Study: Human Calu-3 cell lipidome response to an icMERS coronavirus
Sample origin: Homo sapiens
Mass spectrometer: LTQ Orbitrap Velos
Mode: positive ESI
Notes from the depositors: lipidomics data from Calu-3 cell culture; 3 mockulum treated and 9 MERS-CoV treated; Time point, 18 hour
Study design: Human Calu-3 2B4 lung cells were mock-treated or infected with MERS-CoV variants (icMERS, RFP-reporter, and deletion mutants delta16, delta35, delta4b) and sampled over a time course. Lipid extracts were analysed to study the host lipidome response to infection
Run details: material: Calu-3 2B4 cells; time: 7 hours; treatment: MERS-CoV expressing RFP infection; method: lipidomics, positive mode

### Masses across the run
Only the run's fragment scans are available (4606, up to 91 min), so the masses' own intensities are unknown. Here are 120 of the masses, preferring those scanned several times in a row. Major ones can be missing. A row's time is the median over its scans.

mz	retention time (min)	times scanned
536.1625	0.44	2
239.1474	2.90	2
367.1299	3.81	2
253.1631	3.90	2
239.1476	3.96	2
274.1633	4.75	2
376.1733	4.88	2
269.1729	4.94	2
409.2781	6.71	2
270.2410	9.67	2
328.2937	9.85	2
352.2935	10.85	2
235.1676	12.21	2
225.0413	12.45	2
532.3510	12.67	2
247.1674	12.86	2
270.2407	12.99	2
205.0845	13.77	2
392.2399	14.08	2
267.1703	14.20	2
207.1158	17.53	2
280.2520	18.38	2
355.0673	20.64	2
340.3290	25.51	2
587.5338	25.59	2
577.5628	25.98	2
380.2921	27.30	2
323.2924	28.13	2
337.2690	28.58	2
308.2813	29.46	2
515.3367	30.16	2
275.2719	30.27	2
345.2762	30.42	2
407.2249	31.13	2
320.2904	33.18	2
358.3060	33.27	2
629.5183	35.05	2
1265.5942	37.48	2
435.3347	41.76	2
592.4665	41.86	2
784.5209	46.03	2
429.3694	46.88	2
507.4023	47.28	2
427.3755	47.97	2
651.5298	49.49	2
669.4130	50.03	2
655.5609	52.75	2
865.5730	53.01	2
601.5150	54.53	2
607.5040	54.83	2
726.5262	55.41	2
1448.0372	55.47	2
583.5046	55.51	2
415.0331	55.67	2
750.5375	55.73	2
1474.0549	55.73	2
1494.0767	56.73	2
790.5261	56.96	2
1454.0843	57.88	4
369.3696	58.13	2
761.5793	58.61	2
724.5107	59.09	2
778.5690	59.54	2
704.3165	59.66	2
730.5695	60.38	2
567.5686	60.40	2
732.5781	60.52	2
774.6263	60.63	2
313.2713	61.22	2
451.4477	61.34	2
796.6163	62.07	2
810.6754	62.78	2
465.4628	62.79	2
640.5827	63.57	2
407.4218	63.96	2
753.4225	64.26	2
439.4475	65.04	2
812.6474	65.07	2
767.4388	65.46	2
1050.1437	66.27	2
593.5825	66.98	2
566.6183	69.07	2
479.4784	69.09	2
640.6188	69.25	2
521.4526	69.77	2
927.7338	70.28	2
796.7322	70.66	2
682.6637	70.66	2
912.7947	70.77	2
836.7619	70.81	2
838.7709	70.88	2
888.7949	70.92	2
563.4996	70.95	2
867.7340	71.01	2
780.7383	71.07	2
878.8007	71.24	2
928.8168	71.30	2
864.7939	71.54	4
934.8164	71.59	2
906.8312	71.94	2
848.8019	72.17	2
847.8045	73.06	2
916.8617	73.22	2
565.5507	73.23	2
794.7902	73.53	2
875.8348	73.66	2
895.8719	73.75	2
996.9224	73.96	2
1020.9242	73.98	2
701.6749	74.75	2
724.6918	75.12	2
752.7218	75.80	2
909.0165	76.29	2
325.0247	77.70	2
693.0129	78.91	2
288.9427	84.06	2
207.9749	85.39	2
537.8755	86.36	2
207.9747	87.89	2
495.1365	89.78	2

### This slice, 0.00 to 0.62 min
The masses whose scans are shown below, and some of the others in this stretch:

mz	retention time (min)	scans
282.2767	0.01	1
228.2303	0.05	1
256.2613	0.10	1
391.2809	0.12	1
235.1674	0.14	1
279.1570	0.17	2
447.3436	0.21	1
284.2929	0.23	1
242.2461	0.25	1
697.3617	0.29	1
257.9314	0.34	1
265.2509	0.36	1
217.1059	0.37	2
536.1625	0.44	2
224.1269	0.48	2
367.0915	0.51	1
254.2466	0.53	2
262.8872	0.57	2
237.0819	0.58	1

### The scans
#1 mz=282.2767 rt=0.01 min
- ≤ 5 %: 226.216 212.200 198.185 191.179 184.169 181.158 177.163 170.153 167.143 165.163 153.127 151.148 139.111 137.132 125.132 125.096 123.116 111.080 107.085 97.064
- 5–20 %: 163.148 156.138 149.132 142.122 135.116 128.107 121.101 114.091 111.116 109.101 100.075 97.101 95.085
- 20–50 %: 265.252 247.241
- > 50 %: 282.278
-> Tentatively the lipid FA 18:1 amide (C18H35NO, [M+H]+). (p = 0.61).
Peak formulas, by exact mass: 95.085 = C7H11+ | 97.064 = C6H9O+ | 97.101 = C7H13+ | 100.075 = C5H10NO+ | 107.085 = C8H11+ | 109.101 = C8H13+ | 111.080 = C7H11O+ | 111.116 = C8H15+ | 114.091 = C6H12NO+ | 121.101 = C9H13+ | 123.116 = C9H15+ | 125.096 = C8H13O+ | 125.132 = C9H17+ | 128.107 = C7H14NO+ | 135.116 = C10H15+ | 137.132 = C10H17+ | 139.111 = C9H15O+ | 142.122 = C8H16NO+ | 149.132 = C11H17+ | 151.148 = C11H19+ | 153.127 = C10H17O+ | 156.138 = C9H18NO+ | 165.163 = C12H21+ | 167.143 = C11H19O+ | 170.153 = C10H20NO+ | 181.158 = C12H21O+ | 184.169 = C11H22NO+ (C7H14 lost) | 198.185 = C12H24NO+ (C6H12 lost) | 212.200 = C13H26NO+ (C5H10 lost) | 226.216 = C14H28NO+ (C4H8 lost) | 247.241 = C18H31+ (H2O + NH3 lost) | 265.252 = C18H33O+ (NH3 lost) | 282.278 = C18H36NO+ (precursor)

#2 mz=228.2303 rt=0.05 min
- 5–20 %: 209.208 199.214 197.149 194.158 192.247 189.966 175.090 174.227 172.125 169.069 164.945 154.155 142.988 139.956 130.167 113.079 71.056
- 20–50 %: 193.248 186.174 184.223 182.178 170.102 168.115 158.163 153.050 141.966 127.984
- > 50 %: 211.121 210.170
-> Best ion formula, uncertain: C14H30NO+. A better scan would help confirm this. Much of the strong signal is not assigned to this ion.

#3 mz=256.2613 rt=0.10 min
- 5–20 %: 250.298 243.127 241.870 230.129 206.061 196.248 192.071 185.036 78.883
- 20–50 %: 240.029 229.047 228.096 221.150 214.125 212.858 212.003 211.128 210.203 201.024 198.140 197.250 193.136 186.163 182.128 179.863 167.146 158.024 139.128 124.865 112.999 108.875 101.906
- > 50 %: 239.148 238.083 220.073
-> Best ion formula, uncertain: C16H34NO+. A better scan would help confirm this. Much of the strong signal is not assigned to this ion.

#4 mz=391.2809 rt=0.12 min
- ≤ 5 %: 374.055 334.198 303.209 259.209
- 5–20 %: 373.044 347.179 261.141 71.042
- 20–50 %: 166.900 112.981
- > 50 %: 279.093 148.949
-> Best ion formula, uncertain: C24H39O4+. A better scan would help confirm this. Much of the strong signal is not assigned to this ion.

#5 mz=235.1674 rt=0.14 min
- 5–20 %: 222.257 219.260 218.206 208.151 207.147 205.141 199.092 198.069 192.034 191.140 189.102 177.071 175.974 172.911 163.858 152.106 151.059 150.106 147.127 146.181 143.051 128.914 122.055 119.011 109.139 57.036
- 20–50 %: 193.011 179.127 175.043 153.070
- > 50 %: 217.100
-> No confident formula. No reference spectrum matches.

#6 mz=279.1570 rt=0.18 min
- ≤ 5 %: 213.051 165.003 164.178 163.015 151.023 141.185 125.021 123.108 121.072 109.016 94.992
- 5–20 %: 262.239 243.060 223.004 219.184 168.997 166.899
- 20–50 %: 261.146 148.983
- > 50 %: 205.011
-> Best ion formula, uncertain: C16H23O4+. Much of the strong signal is not assigned to this ion.

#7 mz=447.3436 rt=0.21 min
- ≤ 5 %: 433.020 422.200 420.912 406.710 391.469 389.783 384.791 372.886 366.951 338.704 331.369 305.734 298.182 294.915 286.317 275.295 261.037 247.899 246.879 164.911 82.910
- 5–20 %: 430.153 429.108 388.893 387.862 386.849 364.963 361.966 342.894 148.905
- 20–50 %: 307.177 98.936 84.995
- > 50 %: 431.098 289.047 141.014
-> Best ion formula, uncertain: C28H47O4+. A better scan would help confirm this. Much of the strong signal is not assigned to this ion.

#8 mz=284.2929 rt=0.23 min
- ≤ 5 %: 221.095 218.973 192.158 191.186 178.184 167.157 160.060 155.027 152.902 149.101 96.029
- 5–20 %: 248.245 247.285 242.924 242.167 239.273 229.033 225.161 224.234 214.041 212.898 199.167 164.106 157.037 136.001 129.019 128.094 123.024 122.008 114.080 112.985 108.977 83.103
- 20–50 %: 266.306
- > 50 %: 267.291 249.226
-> Ion formula C18H38NO+; adduct and structure open. Much of the strong signal is not assigned to this ion.

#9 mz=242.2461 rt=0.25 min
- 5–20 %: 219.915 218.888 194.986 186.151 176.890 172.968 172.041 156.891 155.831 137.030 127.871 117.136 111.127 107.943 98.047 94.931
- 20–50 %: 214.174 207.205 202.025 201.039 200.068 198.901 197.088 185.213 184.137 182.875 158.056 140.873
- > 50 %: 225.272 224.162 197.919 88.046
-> Best ion formula, uncertain: C15H32NO+. A better scan would help confirm this. Much of the strong signal is not assigned to this ion.

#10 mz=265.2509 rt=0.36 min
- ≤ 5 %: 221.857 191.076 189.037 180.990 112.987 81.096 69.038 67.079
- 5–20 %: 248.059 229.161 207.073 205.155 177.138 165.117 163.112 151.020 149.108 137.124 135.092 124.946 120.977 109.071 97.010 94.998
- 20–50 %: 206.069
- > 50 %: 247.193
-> Ion formula C18H33O+; adduct and structure open. A better scan would help confirm this. Much of the strong signal is not assigned to this ion.

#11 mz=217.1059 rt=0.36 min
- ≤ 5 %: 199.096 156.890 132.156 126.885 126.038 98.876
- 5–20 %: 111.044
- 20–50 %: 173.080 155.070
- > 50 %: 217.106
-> Formula C10H16O5 ([M+H]+), rings plus double bonds: 3. No structure assigned.
Peak formulas, by exact mass: 111.044 = C6H7O2+ | 155.070 = C8H11O3+ (C2H6O2 lost) | 173.080 = C8H13O4+ (C2H4O lost) | 199.096 = C10H15O4+ (H2O lost) | 217.106 = C10H17O5+ (precursor)

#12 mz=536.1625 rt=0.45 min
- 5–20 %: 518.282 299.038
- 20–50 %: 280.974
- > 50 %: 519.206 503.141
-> Likely siloxane background ion. A better scan would help confirm this. (p = 0.93)

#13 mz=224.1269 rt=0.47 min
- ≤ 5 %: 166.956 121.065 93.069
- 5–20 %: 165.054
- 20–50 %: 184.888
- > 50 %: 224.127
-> Best ion formula, uncertain: C12H18NO3+. This spectrum alone may not be enough to confirm it.

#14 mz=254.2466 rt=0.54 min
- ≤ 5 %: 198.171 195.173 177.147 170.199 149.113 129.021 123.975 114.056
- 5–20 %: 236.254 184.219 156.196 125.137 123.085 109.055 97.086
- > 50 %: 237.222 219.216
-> Best ion formula, uncertain: C16H32NO+.

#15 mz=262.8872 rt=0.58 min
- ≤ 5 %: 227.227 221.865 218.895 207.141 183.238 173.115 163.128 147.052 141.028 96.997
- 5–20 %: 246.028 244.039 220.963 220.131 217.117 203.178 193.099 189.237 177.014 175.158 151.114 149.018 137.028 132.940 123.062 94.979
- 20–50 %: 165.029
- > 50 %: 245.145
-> Likely inorganic or metal-containing ion. A better scan would help confirm this. (p = 0.76)

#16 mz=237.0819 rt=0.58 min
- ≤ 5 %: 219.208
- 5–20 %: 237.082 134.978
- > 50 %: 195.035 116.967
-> Likely inorganic or metal-containing ion. (p = 0.93)

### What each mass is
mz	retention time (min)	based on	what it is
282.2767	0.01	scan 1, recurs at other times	tentatively FA 18:1 amide, C18H35NO [M+H]+, usually a lab contaminant (perhaps background, or a peak's tail)
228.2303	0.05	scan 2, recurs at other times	tentatively C14H30NO+ (the spectrum may be mixed) (perhaps background, or a peak's tail)
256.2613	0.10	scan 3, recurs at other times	tentatively C16H34NO+ (the spectrum may be mixed) (perhaps background, or a peak's tail)
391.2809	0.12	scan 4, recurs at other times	tentatively C24H39O4+ (the spectrum may be mixed) (perhaps background, or a peak's tail)
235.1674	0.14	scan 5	unlabelled
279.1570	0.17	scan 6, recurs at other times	tentatively C16H23O4+ (the spectrum may be mixed) (perhaps background, or a peak's tail)
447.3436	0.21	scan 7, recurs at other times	tentatively C28H47O4+ (the spectrum may be mixed) (perhaps background, or a peak's tail)
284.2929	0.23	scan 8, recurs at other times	probably C18H38NO+ (the spectrum may be mixed) (perhaps background, or a peak's tail)
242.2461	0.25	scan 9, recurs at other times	tentatively C15H32NO+ (the spectrum may be mixed) (perhaps background, or a peak's tail)
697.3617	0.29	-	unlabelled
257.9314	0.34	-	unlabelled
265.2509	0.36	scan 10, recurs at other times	probably C18H33O+ (the spectrum may be mixed) (perhaps background, or a peak's tail)
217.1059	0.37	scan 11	probably C10H16O5 [M+H]+
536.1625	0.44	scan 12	probably a siloxane background ion
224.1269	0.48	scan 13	tentatively C12H18NO3+
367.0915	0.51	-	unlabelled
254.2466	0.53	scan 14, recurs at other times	tentatively C16H32NO+ (perhaps background, or a peak's tail)
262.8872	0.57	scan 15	probably an inorganic or metal-containing ion
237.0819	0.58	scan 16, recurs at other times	probably an inorganic or metal-containing ion (perhaps background, or a peak's tail)